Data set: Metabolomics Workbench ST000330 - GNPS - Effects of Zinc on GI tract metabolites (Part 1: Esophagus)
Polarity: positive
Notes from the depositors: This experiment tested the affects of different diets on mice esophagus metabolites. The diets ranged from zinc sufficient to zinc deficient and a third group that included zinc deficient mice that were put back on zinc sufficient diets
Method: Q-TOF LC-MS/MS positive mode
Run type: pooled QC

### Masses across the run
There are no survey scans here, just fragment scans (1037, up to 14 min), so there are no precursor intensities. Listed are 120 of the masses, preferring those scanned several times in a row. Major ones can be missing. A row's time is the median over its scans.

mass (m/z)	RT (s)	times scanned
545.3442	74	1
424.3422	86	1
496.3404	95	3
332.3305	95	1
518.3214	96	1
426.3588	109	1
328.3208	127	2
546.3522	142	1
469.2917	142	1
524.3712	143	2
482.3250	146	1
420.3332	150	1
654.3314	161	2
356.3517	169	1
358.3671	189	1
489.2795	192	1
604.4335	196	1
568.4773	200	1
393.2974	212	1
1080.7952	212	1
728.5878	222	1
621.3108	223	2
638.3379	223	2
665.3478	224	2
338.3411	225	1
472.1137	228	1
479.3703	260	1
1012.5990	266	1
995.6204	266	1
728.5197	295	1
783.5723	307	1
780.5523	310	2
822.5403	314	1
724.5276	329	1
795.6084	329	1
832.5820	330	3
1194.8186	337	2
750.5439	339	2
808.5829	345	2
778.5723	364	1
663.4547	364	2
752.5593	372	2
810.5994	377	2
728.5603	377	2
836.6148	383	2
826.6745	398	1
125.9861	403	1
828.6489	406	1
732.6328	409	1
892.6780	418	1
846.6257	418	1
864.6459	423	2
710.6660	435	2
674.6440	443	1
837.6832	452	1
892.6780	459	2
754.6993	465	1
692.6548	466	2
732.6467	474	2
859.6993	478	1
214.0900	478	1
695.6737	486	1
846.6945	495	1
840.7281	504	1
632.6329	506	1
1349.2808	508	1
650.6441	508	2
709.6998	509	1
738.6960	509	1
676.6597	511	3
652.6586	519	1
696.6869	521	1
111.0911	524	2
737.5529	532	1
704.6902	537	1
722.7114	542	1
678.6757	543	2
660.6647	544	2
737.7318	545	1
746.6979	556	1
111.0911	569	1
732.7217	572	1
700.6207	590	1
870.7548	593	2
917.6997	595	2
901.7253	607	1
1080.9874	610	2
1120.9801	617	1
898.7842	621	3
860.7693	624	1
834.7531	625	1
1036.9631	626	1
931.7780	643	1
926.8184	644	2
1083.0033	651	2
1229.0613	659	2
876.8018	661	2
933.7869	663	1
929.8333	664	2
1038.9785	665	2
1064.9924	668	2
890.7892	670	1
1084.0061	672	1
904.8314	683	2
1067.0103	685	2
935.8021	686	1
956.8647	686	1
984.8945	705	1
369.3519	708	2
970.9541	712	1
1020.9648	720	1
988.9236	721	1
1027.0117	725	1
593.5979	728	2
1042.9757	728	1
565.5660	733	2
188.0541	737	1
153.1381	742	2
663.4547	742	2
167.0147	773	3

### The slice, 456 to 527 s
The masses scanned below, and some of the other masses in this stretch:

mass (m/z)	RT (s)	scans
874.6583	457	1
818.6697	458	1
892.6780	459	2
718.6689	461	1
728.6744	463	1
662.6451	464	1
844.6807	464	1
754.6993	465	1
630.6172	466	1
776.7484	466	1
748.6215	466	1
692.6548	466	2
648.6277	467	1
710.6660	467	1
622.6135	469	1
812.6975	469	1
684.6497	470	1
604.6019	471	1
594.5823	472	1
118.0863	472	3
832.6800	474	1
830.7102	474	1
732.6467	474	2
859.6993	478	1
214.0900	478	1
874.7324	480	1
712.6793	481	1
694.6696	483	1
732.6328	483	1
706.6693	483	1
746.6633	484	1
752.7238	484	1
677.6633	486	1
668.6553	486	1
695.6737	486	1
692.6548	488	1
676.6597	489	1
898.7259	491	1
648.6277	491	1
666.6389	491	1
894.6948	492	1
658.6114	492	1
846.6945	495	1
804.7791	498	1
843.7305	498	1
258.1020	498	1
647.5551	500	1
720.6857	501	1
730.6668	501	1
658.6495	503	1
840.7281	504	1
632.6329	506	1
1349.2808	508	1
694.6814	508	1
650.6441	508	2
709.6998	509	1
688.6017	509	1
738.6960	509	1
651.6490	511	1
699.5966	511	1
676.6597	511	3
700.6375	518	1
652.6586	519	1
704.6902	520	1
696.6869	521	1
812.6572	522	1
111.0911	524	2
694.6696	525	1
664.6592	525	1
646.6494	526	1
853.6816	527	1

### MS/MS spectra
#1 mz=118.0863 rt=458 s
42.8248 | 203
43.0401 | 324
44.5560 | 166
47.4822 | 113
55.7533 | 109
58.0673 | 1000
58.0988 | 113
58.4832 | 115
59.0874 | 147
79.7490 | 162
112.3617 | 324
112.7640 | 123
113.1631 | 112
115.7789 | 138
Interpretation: Ion formula C5H12NO2+; adduct and structure open. Some main peaks are unassigned, so the spectrum may be mixed.

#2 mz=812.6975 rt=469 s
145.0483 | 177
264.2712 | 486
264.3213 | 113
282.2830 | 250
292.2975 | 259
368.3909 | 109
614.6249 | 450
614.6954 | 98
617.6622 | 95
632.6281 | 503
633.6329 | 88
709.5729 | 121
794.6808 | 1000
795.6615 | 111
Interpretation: Ion C48H94NO8+, likely [M+H]+ of C48H93NO8; structure open.

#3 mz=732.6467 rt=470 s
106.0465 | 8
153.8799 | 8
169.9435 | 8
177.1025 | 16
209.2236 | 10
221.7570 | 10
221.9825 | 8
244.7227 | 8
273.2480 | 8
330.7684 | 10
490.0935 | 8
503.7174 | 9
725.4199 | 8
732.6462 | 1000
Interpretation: Best ion formula, uncertain: C44H87NNaO5+. Another ion of the same compound would help confirm this.

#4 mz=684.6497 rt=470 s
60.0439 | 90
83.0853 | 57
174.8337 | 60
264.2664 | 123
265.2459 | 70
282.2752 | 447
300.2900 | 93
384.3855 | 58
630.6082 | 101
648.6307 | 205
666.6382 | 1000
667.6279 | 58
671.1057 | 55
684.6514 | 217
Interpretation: Best ion formula, uncertain: C42H86NO5+. The call may need more than this one scan.

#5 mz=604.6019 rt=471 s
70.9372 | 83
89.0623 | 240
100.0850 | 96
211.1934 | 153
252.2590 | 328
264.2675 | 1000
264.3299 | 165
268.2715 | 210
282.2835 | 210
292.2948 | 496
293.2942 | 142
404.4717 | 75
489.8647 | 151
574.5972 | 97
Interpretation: Level 3: Cer 18:1;O2/22:0 | C40H79NO3 | [M+H-H2O]+.
Peak formulas, by exact mass:
- 264.2675 C18H34N+

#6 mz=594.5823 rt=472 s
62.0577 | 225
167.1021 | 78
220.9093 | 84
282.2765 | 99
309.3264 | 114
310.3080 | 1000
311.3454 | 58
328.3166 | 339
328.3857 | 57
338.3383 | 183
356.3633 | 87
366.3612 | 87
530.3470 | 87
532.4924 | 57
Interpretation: Tentatively the lipid Cer 38:1;O2 (C38H75NO3, [M+H]+). (p = 0.58).
Peak formulas, by exact mass:
- 310.3080 C20H40NO+

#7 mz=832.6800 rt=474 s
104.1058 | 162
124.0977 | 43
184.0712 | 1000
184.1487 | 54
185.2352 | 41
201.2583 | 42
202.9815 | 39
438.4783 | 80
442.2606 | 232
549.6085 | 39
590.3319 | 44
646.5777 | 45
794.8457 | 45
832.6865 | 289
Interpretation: [M+H]+ of PC 39:0, C47H94NO8P (rule-based lipid annotation).
Peak formulas, by exact mass:
- 104.1058 C5H14NO+

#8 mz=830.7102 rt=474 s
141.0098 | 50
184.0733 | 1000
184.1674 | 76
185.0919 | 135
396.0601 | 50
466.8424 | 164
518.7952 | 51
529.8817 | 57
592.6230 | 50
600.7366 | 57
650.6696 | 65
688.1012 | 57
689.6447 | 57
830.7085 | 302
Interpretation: Best ion formula, uncertain: C47H97N3O6P+.

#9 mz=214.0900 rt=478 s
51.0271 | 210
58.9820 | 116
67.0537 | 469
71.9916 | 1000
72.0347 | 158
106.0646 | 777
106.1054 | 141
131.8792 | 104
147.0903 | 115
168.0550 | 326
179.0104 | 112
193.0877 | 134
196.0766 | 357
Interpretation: Unassigned.

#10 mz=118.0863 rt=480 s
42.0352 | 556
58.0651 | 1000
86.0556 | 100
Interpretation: Ion formula C5H12NO2+; adduct and structure open. (p = 1.00).
Peak formulas, by exact mass:
- 58.0651 C3H8N+

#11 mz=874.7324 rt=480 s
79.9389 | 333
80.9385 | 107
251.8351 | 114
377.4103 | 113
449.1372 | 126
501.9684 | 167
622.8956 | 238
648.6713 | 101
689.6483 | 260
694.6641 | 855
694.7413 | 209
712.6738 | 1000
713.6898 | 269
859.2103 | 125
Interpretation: Best ion formula, uncertain: C50H100NO10+.

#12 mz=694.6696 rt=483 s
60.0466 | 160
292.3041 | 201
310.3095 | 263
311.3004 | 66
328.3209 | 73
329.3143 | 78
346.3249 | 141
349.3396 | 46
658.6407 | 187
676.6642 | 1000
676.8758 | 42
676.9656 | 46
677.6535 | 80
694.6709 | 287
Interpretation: Best ion formula, uncertain: C44H88NO4+.

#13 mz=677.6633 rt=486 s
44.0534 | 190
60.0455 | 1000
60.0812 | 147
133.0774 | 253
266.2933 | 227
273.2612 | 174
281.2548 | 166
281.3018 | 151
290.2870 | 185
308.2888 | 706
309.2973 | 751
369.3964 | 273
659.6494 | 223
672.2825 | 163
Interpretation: Losses from the precursor: H2O to 659.6494.

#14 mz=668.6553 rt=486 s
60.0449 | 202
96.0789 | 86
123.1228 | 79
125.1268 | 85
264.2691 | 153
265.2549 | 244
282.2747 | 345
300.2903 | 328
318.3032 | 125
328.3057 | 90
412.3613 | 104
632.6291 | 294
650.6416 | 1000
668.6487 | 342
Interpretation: Losses from the precursor: H2O to 650.6416, 2 H2O to 632.6291.

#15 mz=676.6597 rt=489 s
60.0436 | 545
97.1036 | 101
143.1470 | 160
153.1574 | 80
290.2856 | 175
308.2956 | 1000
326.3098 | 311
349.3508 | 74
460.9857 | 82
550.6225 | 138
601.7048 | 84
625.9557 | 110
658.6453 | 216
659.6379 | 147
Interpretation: Best ion formula, uncertain: C44H86NO3+.

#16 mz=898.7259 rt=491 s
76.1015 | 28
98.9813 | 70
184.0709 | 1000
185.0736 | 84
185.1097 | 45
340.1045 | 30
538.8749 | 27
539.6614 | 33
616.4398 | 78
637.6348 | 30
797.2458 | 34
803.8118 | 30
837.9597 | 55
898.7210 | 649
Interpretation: Fragments are those of a phosphatidylcholine. Mass fits PC 44:2, C52H100NO8P, as [M+H]+.

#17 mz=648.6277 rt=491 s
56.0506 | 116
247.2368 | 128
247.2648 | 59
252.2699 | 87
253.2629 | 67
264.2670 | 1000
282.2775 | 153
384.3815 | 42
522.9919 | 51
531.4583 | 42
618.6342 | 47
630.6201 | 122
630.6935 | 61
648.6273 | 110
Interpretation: ceramide; Cer 18:1;O2/24:1; C42H81NO3; [M+H]+.
Peak formulas, by exact mass:
- 648.6273 C42H82NO3+ (precursor)
- 384.3815 C24H50NO2+
- 282.2775 C18H36NO+
- 264.2670 C18H34N+

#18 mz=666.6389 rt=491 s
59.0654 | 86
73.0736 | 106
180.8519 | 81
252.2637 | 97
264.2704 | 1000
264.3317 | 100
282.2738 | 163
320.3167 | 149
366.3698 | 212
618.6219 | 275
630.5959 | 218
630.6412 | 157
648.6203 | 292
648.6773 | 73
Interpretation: Ion formula C42H84NO4+; adduct and structure open.

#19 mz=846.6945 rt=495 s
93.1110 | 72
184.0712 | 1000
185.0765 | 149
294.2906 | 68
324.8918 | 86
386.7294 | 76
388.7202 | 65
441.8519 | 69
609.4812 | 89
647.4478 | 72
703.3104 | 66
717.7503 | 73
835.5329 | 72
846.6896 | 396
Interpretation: Lipid: PC 40:0 (C48H96NO8P, [M+H]+).
Peak formulas, by exact mass:
- 846.6896 C48H97NO8P+ (precursor)
- 609.4812 C33H70O7P+

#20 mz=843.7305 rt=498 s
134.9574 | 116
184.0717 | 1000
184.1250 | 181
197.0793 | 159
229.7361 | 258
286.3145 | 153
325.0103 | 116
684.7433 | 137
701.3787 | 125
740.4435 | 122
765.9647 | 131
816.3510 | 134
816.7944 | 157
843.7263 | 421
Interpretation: Level 3: SM 44:1;O2 | C49H99N2O6P | [M+H]+. Sum composition; the individual chains are not resolved.
Peak formulas, by exact mass:
- 843.7263 C49H100N2O6P+ (precursor)
- 184.0717 C5H15NO4P+

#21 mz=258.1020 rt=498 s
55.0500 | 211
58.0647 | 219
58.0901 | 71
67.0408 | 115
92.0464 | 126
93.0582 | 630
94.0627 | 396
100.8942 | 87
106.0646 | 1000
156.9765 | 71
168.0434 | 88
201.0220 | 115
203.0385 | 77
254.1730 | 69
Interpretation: No annotation.

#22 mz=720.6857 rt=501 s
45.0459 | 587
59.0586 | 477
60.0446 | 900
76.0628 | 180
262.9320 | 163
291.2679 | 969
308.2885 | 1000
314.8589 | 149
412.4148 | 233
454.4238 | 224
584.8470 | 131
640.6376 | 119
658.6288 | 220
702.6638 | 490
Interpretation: Best ion formula, uncertain: C46H90NO4+. Some main peaks are unassigned, so the spectrum may be mixed.

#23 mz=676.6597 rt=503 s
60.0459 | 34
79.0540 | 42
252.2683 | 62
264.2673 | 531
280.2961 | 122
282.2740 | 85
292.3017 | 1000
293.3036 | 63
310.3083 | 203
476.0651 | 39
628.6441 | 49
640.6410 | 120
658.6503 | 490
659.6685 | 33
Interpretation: Best ion formula, uncertain: C44H86NO3+. This scan alone may not settle the call.

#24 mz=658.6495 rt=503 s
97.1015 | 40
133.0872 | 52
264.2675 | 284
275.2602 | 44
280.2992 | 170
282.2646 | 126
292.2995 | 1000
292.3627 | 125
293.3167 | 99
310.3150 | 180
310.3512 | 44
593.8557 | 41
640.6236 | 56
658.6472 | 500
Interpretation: Best ion formula, uncertain: C44H84NO2+.

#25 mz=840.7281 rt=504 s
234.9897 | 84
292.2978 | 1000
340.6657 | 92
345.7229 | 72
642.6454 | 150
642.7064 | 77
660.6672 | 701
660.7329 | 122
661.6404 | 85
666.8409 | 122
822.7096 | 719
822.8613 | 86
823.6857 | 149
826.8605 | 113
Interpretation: Ion C50H98NO8+, likely [M+H]+ of C50H97NO8; structure open.

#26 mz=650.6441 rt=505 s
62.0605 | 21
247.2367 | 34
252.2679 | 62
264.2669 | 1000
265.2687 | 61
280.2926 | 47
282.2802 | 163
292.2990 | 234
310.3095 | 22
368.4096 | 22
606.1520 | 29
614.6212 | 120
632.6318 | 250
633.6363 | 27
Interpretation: C42H83NO3, [M+H]+: Cer 18:1;O2/24:0 or an isomer (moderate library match). Class: ceramide.
Peak formulas, by exact mass:
- 632.6318 C42H82NO2+
- 614.6212 C42H80NO+
- 264.2669 C18H34N+
- 252.2679 C17H34N+

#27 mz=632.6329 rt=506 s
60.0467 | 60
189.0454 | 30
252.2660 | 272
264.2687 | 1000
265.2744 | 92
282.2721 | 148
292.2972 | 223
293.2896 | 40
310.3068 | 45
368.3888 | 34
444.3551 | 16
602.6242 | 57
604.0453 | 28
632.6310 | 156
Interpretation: Comes out with scan 26, and the two masses fit one molecule, C42H83NO3, as [M+H]+ there and [M+H-H2O]+ here. So this ion is probably C42H82NO2+.

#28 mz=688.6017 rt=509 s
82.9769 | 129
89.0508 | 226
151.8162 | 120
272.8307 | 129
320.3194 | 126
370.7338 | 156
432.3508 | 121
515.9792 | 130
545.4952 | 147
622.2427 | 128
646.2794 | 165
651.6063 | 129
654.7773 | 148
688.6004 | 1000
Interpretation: Appears at about the same time as scan 26, and together they fit one molecule, C42H83NO3, as [M+H]+ there and [M+K]+ here. The ion is then C42H83KNO3+.

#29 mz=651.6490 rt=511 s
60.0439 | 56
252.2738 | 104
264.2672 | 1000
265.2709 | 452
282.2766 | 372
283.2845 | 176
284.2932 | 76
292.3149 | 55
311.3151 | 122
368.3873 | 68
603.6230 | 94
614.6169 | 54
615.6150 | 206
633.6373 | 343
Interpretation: Tentatively the lipid Cer 42:1;O2 (C42H83NO3, [M+H]+). What was isolated is the M+1 isotope of that ion. (p = 0.68)

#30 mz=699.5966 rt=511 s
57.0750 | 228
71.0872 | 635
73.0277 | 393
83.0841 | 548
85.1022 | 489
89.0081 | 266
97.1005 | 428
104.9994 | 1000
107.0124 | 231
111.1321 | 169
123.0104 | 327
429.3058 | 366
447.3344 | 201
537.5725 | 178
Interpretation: No confident match or formula.

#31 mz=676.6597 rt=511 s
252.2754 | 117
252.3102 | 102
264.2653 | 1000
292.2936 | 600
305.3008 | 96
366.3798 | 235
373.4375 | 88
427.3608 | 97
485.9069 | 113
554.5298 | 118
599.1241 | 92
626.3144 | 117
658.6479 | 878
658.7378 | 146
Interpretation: Best ion formula, uncertain: C44H86NO3+. Some main peaks are unassigned, so the spectrum may be mixed.

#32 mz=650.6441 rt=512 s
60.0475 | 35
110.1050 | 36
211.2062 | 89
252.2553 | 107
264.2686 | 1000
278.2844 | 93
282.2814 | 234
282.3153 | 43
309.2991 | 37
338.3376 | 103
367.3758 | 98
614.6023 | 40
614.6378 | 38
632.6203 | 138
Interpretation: Ion formula C42H84NO3+; adduct and structure open.

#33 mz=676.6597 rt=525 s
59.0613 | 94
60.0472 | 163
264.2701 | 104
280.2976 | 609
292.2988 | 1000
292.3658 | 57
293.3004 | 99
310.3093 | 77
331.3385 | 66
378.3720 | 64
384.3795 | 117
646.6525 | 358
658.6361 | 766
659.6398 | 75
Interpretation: Lipid Cer 44:2;O2 (C44H85NO3, [M+H]+); chains and positions are not fixed. (p = 0.93).
Peak formulas, by exact mass:
- 378.3720 C25H48NO+
- 310.3093 C20H40NO+
- 292.2988 C20H38N+
- 280.2976 C19H38N+

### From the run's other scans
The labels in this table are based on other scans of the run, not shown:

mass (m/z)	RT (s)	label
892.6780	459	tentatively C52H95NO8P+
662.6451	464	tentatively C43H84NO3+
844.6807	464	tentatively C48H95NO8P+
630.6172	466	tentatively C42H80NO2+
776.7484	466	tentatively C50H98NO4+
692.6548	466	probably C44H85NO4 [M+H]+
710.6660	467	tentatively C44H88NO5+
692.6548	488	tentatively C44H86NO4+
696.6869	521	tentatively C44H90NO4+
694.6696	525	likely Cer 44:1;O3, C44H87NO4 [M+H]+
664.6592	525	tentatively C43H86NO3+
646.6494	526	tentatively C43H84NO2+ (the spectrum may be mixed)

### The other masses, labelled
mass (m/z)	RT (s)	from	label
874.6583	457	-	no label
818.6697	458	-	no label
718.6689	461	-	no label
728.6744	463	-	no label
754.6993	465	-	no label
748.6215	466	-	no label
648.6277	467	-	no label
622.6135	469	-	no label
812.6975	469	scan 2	probably C48H93NO8 [M+H]+
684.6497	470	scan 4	tentatively C42H86NO5+
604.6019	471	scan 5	Cer 18:1;O2/22:0, C40H79NO3 [M+H-H2O]+
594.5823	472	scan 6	tentatively Cer 38:1;O2, C38H75NO3 [M+H]+
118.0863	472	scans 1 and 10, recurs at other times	probably C5H12NO2+ (the spectrum may be mixed) (perhaps background, or a peak's tail)
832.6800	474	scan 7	PC 39:0, C47H94NO8P [M+H]+
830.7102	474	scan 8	tentatively C47H97N3O6P+
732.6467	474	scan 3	tentatively C44H87NNaO5+
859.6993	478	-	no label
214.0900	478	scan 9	no label
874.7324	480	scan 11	tentatively C50H100NO10+
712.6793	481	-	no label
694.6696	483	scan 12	tentatively C44H88NO4+
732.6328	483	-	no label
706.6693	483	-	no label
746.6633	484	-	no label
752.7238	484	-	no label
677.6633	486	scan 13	no label
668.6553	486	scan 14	no label
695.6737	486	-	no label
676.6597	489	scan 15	tentatively C44H86NO3+
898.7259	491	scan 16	PC 44:2, C52H100NO8P [M+H]+
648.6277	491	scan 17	Cer 18:1;O2/24:1, C42H81NO3 [M+H]+
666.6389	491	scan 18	probably C42H84NO4+
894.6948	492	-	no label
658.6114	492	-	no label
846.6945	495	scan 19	PC 40:0, C48H96NO8P [M+H]+
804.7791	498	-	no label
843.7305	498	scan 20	SM 44:1;O2, C49H99N2O6P [M+H]+
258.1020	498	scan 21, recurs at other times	no label (perhaps background, or a peak's tail)
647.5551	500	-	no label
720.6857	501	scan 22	tentatively C46H90NO4+ (the spectrum may be mixed)
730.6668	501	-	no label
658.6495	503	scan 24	tentatively C44H84NO2+
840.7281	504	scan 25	probably C50H97NO8 [M+H]+
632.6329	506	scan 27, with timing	probably [M+H-H2O]+ of the molecule that gives 650.6441 (tentatively Cer 18:1;O2/24:0 or an isomer)
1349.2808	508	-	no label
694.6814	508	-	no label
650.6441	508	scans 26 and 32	tentatively Cer 18:1;O2/24:0 or an isomer, C42H83NO3 [M+H]+
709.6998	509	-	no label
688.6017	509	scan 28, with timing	probably [M+K]+ of the molecule that gives 650.6441 (tentatively Cer 18:1;O2/24:0 or an isomer)
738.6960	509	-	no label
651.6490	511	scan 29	perhaps an isotope peak of C42H84NO3+
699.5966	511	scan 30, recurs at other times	no label (perhaps background, or a peak's tail)
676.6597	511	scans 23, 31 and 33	Cer 44:2;O2, C44H85NO3 [M+H]+
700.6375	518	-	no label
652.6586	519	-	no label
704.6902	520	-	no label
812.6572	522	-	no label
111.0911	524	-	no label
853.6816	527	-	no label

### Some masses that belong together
- At 508 s, 3 masses probably come from one molecule, tentatively Cer 18:1;O2/24:0 or an isomer (C42H83NO3): 650.6441 [M+H]+, 688.6017 [M+K]+ and 632.6329 [M+H-H2O]+.